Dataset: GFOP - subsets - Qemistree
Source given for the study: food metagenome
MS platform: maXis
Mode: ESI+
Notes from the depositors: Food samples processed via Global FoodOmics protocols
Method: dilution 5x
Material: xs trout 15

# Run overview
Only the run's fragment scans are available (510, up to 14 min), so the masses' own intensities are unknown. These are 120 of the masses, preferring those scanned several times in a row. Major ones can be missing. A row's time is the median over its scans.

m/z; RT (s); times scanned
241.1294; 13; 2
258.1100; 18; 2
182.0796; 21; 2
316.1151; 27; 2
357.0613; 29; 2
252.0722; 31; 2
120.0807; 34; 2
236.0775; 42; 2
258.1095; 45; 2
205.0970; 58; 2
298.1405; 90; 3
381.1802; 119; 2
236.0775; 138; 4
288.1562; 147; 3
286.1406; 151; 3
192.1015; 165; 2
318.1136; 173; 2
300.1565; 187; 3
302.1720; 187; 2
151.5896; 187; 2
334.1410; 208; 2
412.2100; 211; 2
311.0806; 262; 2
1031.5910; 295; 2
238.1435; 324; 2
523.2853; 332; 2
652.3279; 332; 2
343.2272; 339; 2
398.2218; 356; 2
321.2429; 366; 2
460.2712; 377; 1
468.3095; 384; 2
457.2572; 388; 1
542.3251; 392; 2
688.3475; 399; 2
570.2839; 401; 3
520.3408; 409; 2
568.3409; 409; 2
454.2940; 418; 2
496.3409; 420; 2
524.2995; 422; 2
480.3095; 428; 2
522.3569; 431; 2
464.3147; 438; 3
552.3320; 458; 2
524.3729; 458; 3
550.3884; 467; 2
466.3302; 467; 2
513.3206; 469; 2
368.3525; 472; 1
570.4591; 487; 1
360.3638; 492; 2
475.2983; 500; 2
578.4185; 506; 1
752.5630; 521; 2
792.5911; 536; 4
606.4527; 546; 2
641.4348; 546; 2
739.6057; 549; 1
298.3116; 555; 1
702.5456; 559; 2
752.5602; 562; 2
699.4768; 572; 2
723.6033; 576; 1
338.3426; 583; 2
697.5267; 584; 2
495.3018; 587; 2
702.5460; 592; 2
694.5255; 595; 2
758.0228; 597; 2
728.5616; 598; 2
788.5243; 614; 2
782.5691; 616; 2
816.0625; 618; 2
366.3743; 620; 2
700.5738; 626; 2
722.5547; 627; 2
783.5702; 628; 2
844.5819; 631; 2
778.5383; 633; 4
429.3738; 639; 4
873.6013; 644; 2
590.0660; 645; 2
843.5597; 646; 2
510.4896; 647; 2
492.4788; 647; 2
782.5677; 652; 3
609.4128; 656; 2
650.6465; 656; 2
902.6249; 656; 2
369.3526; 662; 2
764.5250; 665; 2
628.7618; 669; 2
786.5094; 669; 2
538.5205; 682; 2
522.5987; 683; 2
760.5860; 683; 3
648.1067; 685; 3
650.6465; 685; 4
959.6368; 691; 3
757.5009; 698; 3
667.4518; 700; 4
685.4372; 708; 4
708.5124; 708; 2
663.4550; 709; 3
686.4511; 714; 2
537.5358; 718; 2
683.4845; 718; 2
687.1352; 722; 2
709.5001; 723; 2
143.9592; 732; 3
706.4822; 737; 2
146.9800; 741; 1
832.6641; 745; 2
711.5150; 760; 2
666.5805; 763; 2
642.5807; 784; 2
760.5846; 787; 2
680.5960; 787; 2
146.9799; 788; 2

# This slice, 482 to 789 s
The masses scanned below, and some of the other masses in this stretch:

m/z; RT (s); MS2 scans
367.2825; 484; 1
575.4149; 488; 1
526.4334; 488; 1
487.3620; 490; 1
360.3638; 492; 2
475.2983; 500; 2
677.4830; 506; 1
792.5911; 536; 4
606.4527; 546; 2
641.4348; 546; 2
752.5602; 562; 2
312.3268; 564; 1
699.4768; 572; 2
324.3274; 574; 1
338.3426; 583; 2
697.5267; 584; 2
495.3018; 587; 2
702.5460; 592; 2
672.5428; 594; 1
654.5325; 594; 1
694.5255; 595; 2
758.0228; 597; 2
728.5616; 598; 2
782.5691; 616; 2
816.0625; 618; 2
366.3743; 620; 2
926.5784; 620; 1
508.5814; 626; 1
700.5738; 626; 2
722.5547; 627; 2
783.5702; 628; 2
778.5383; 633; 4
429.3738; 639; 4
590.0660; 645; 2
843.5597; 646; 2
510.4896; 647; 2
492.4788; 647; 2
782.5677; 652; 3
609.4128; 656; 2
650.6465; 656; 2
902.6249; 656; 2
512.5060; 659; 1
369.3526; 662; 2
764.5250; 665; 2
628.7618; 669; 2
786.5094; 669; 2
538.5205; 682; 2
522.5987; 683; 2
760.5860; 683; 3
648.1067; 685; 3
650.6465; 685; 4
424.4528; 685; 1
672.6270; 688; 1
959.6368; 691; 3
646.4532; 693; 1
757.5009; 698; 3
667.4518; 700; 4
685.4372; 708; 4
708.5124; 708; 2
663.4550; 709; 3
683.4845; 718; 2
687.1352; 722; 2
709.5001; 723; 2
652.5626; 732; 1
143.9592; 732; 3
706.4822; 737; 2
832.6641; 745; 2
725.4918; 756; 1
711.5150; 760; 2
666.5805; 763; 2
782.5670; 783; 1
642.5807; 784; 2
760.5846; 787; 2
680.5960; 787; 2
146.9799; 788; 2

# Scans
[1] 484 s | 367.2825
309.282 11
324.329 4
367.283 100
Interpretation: Best ion formula, uncertain: C20H40NaO4+. This ion alone may not settle the call.

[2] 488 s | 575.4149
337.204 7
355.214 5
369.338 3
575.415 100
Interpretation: The ion is C29H60NaO9+. This ion alone may not settle the call.

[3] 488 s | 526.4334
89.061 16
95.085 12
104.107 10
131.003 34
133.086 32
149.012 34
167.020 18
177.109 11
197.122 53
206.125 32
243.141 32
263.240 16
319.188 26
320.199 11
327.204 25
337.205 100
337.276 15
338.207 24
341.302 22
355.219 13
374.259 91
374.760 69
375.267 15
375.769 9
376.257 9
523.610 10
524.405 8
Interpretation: Best ion formula, uncertain: C27H60NO8+. This scan alone may not settle the call. Much of the strong signal is not assigned to this ion.

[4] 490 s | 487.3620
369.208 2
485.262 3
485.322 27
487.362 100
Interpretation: Best ion formula, uncertain: C25H52NaO7+. This ion alone may not settle the call.

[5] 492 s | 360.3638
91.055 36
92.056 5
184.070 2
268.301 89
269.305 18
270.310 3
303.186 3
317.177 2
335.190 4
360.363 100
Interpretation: [M]+ of C25H46N: Cetalkonium, CCCCCCCCCCCCCCCC[N+](C)(C)Cc1ccccc1, or an isomer much like it. Confidence 0.97. Class: Benzene and substituted derivatives.
Annotated peaks:
360.363 C25H46N+ (precursor)
268.301 C18H38N+ loss of C7H8
91.055 C7H7+

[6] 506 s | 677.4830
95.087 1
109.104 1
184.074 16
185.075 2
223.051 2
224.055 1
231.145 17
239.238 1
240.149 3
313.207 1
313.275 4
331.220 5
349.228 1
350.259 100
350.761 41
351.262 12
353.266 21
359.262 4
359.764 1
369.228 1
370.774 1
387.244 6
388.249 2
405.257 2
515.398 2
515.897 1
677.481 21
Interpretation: C34H70NaO11+; most likely C34H70O11 as [M+Na]+. No structure assigned. This ion alone may not settle the call. Confidence 0.82.
Annotated peaks:
677.481 C34H70NaO11+ (precursor)
353.266 C19H38NaO4+

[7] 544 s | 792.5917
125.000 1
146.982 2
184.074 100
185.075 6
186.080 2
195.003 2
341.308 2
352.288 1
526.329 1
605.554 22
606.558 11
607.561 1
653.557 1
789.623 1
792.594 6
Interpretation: Best ion formula, uncertain: C46H83NO7P+. The call may need more than this one scan. Confidence 0.64.
Annotated peaks:
792.594 C46H83NO7P+ (precursor)
184.074 C5H15NO4P+

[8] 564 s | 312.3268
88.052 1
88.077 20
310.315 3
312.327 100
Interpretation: Best ion formula, uncertain: C20H42NO+. Confidence 0.85.
Annotated peaks:
312.327 C20H42NO+ (precursor)
88.077 C4H10NO+

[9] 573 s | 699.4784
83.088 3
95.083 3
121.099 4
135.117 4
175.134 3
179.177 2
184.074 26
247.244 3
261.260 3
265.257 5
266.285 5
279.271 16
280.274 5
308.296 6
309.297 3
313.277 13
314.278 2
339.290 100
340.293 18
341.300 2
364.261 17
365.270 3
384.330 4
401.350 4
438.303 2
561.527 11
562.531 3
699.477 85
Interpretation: Tentatively the lipid PA 36:4 (C39H69O8P, [M+H]+). The selected precursor is its M+2 isotope peak. Confidence 0.61.

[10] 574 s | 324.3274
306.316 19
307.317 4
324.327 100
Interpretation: C21H42NO+; most likely C21H41NO as [M+H]+. No structure assigned. Confidence 0.76.
Annotated peaks:
324.327 C21H42NO+ (precursor)
306.316 C21H40N+ loss of H2O

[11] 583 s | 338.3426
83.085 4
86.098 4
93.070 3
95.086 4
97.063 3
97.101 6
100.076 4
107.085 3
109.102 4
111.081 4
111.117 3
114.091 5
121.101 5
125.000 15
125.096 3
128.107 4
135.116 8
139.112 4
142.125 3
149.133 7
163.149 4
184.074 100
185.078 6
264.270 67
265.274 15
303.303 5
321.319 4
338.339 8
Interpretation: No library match. No confident formula. By mass alone: 135.116 C10H15+, 97.101 C7H13+.

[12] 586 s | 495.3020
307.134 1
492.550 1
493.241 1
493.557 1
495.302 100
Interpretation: Best ion formula, uncertain: C33H39N2O2+. This scan alone may not settle the call.

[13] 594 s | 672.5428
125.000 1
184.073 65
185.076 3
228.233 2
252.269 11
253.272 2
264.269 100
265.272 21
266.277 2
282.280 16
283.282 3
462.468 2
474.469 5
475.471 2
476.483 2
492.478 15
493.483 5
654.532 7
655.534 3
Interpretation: The fragments point to hexosylceramide: HexCer 18:1;O2/14:0, C38H73NO8, [M+H]+.
Annotated peaks:
654.532 C38H72NO7+ loss of H2O
492.478 C32H62NO2+ loss of C6H12O6
474.469 C32H60NO+ loss of C6H14O7
282.280 C18H36NO+
264.269 C18H34N+
252.269 C17H34N+

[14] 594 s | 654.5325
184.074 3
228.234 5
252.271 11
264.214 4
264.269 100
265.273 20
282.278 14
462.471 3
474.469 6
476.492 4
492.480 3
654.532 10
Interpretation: Elutes with scan 13, and the two masses fit one molecule, C38H73NO8, as [M+H]+ there and [M+H-H2O]+ here. Tentatively the lipid HexCer 32:1;O2 (C38H73NO8, [M+H-H2O]+). Confidence 0.54.
Annotated peaks:
654.532 C38H72NO7+ (precursor)
474.469 C32H60NO+ loss of C6H12O6
282.278 C18H36NO+
264.269 C18H34N+

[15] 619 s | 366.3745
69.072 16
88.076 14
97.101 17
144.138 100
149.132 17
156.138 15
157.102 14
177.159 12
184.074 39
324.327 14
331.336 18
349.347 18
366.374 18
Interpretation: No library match. No confident formula. Precursor loses NH3 to 349.347, H2O + NH3 to 331.336, C3H6 to 324.327. By mass alone: 149.132 C11H17+, 97.101 C7H13+, 88.076 C4H10NO+.

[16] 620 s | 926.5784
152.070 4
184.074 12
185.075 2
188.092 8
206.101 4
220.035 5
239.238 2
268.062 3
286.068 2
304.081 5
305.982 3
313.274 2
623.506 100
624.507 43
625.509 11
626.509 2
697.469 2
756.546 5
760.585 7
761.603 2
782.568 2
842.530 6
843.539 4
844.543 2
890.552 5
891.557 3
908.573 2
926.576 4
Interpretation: Tentatively CCC=CCC=CCC=CCC=CCC=CCC=CCCC(=O)OC(COC(=O)CCCCCCCCCCCCCCC)COP(=O)(O)OCCNCC1(O)OCC(O)C(O)C1O or a related isomer (C49H84NO13P, [M+H]+). Confidence 0.55. Class: Glycerophospholipids.
Annotated peaks:
926.576 C49H85NO13P+ (precursor)
890.552 C49H81NO11P+ loss of 2 H2O
623.506 C41H67O4+
206.101 C8H16NO5+
188.092 C8H14NO4+
184.074 C5H15NO4P+

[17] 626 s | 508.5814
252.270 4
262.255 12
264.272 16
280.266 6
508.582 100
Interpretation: Best ion formula, uncertain: C35H74N+. This scan alone may not settle the call.

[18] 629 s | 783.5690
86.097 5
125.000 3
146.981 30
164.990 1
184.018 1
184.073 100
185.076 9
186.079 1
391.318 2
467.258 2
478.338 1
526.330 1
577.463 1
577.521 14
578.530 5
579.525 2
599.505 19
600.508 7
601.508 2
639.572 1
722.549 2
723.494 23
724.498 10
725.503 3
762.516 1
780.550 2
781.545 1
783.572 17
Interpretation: Best ion formula, uncertain: C42H82NNaO8P+. The selected precursor is its M+1 isotope peak. Confidence 0.84.

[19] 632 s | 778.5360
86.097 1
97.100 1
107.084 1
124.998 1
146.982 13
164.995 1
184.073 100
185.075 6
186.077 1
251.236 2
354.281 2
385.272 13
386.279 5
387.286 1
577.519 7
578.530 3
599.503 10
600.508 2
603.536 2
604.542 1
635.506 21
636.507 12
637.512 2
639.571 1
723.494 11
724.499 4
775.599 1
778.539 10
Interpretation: C44H77NO8P+; most likely C44H76NO8P as [M+H]+. No structure assigned. Confidence 0.94. Class: Glycerophospholipids.
Annotated peaks:
778.539 C44H77NO8P+ (precursor)
723.494 C41H72O8P+ loss of C3H5N
635.506 C42H67O4+
599.503 C39H67O4+ loss of C5H10NO4P
577.519 C37H69O4+
184.073 C5H15NO4P+

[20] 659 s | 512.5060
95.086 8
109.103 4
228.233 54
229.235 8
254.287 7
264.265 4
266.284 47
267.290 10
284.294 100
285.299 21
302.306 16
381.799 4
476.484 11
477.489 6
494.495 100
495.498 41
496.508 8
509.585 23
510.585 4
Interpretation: Level 3: C32H65NO3 | [M+H]+ | Cer 32:0;O2 or isomer. Sum composition; the individual chains are not resolved. Compound class: ceramide.
Annotated peaks:
494.495 C32H64NO2+ loss of H2O
476.484 C32H62NO+ loss of 2 H2O
302.306 C18H40NO2+
284.294 C18H38NO+
266.284 C18H36N+
228.233 C14H30NO+
95.086 C7H11+

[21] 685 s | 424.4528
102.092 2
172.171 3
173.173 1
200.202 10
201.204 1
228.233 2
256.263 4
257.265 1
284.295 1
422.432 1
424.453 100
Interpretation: C28H58NO+; most likely C28H57NO as [M+H]+. No structure assigned. Confidence 0.98. Class: Fatty Acyls.
Possible structures for C28H57NO [M+H]+ (probability):
N-hexadecyldodecanamide, CCCCCCCCCCCCCCCCNC(=O)CCCCCCCCCCC: 46%
N-dodecylhexadecanamide, CCCCCCCCCCCCCCCC(=O)NCCCCCCCCCCCC: 14%
N-octadecyldecanamide, CCCCCCCCCCCCCCCCCCNC(=O)CCCCCCCCC: 7%
N-octylicosanamide, CCCCCCCCCCCCCCCCCCCC(=O)NCCCCCCCC: 4%
N-tetradecyltetradecanamide, CCCCCCCCCCCCCCNC(=O)CCCCCCCCCCCCC: 3%
other: 26%
Annotated peaks:
424.453 C28H58NO+ (precursor)
284.295 C18H38NO+ loss of C10H20
256.263 C16H34NO+ loss of C12H24
228.233 C14H30NO+ loss of C14H28
200.202 C12H26NO+
172.171 C10H22NO+
102.092 C5H12NO+

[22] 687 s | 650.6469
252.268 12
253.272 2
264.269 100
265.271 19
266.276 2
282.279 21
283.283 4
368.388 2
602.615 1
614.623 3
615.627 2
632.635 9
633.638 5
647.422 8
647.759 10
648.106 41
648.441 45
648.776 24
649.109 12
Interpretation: Cer 18:1;O2/24:0, C42H83NO3, [M+H]+; ceramide by its class-specific fragments.
Annotated peaks:
632.635 C42H82NO2+ loss of H2O
282.279 C18H36NO+
264.269 C18H34N+
252.268 C17H34N+

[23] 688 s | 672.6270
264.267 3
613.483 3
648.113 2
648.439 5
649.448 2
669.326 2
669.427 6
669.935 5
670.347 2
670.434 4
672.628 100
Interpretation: Appears at about the same time as scan 22, and the two masses fit one molecule, C42H83NO3, as [M+H]+ there and [M+Na]+ here. That would make the ion C42H83NNaO3+.

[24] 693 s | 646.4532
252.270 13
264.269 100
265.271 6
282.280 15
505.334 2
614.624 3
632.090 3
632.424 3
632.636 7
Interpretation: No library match. Ranked ion formulas (unconfirmed): C34H64NO10+, score 0.37.

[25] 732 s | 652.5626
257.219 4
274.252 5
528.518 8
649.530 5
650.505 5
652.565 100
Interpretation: Reads as inorganic or metal-containing ion. Confidence 0.65.

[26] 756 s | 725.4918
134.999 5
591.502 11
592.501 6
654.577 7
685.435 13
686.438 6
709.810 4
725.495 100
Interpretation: Best ion formula, uncertain: C39H73NaO8P+. The selected precursor is its M+2 isotope peak.

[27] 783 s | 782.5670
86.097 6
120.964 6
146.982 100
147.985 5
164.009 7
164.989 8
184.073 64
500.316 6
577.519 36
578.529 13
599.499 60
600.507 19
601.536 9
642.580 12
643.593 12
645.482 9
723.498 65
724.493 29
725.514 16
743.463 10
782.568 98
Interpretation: Lipid PC 34:1 (C42H82NO8P, [M+Na]+); chains and positions are not fixed. Confidence 0.92.
Annotated peaks:
782.568 C42H82NNaO8P+ (precursor)
723.498 C39H73NaO8P+ loss of C3H9N
642.580 C40H77NNaO3+ loss of C2H5O5P
600.507 C33H72NNaO4P+ loss of C9H10O4
599.499 C37H68NaO4+ loss of C5H14NO4P
500.316 C26H47NO6P+
164.009 C2H8NNaO4P+
146.982 C2H5NaO4P+
86.097 C5H12N+

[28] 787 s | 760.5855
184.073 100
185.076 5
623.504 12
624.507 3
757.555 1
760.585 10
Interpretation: Appears at about the same time as scan 27, and together they fit one molecule, C42H82NO8P, as [M+Na]+ there and [M+H]+ here. Level 3: PC 34:1 | C42H82NO8P | [M+H]+.
Annotated peaks:
760.585 C42H83NO8P+ (precursor)
184.073 C5H15NO4P+

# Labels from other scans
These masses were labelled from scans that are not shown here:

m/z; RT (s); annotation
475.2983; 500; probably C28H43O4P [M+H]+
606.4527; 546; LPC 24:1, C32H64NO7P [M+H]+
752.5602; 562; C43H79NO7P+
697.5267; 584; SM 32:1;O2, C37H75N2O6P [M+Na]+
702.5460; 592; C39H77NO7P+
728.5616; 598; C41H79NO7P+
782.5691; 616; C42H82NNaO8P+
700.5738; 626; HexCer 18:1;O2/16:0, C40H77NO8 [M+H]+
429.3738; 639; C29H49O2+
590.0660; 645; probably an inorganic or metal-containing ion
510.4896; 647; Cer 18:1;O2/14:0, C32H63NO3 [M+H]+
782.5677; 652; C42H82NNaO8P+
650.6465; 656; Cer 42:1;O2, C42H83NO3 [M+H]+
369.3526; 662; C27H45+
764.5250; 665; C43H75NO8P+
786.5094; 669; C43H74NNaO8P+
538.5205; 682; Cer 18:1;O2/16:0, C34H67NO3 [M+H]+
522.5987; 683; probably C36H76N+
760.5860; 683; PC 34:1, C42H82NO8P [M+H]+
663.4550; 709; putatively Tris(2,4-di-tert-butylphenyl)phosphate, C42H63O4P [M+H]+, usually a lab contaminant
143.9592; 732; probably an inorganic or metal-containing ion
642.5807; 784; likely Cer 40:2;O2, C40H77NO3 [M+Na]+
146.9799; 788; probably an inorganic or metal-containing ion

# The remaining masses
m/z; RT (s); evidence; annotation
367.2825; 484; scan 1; tentatively C20H40NaO4+
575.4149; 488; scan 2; probably C29H60NaO9+
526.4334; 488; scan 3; tentatively C27H60NO8+ (the spectrum may be mixed)
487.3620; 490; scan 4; tentatively C25H52NaO7+
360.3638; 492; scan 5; Cetalkonium or an isomer, C25H46N [M]+, usually a lab contaminant
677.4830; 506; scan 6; probably C34H70O11 [M+Na]+
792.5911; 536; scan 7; tentatively C46H83NO7P+
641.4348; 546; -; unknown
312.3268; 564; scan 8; tentatively C20H42NO+
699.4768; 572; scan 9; perhaps an isotope peak of C39H70O8P+
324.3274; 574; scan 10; probably C21H41NO [M+H]+
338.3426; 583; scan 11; unknown
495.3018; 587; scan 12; tentatively C33H39N2O2+
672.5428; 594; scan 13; HexCer 18:1;O2/14:0, C38H73NO8 [M+H]+
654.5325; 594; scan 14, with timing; probably [M+H-H2O]+ of the molecule that gives 672.5428 (HexCer 18:1;O2/14:0)
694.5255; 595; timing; probably [M+Na]+ of the molecule that gives 672.5428 (HexCer 18:1;O2/14:0)
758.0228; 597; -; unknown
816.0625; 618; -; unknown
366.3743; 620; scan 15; unknown
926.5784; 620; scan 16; tentatively CCC=CCC=CCC=CCC=CCC=CCC=CCCC(=O)OC(COC(=O)CCCCCCCCCCCCCCC)COP(=O)(O)OCCNCC1(O)OCC(O)C(O)C1O or an isomer, C49H84NO13P [M+H]+
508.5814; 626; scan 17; tentatively C35H74N+
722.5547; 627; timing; probably [M+Na]+ of the molecule that gives 700.5738 (HexCer 18:1;O2/16:0)
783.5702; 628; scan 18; perhaps an isotope peak of C42H82NNaO8P+
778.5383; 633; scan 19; probably C44H76NO8P [M+H]+
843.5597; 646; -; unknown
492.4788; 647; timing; probably [M+H-H2O]+ of the molecule that gives 510.4896 (Cer 18:1;O2/14:0)
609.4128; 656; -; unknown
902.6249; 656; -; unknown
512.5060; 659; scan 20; tentatively Cer 32:0;O2 or an isomer, C32H65NO3 [M+H]+
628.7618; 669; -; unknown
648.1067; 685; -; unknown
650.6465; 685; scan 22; Cer 18:1;O2/24:0, C42H83NO3 [M+H]+
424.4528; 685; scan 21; probably C28H57NO [M+H]+
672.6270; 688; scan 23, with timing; probably [M+Na]+ of the molecule that gives 650.6465 (Cer 18:1;O2/24:0)
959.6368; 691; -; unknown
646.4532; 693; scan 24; unknown
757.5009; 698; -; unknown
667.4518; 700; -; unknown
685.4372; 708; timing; probably [M+Na]+ of the molecule that gives 663.4550 (putatively Tris(2,4-di-tert-butylphenyl)phosphate), usually a lab contaminant
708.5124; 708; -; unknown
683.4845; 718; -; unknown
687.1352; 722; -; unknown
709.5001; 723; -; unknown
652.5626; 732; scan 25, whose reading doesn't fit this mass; unknown
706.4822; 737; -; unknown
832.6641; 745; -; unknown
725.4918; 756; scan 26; perhaps an isotope peak of C39H73NaO8P+
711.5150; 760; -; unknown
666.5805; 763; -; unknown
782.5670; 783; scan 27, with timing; probably [M+Na]+ of the molecule that gives 760.5846 (PC 34:1)
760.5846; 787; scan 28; PC 34:1, C42H82NO8P [M+H]+
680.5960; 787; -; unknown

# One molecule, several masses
- At 594 s, 3 masses probably come from one molecule, HexCer 18:1;O2/14:0 (C38H73NO8): 672.5428 [M+H]+, 694.5255 [M+Na]+ and 654.5325 [M+H-H2O]+.
- At 626 s, 2 masses probably come from one molecule, HexCer 18:1;O2/16:0 (C40H77NO8): 700.5738 [M+H]+ and 722.5547 [M+Na]+.
- At 647 s, 2 masses probably come from one molecule, Cer 18:1;O2/14:0 (C32H63NO3): 510.4896 [M+H]+ and 492.4788 [M+H-H2O]+.
- At 685 s, 2 masses probably come from one molecule, Cer 18:1;O2/24:0 (C42H83NO3): 650.6465 [M+H]+ and 672.6270 [M+Na]+.
- At 709 s, 2 masses probably come from one molecule, putatively Tris(2,4-di-tert-butylphenyl)phosphate (C42H63O4P), usually a lab contaminant: 663.4550 [M+H]+ and 685.4372 [M+Na]+.
- At 787 s, 2 masses probably come from one molecule, PC 34:1 (C42H82NO8P): 760.5846 [M+H]+ and 782.5670 [M+Na]+.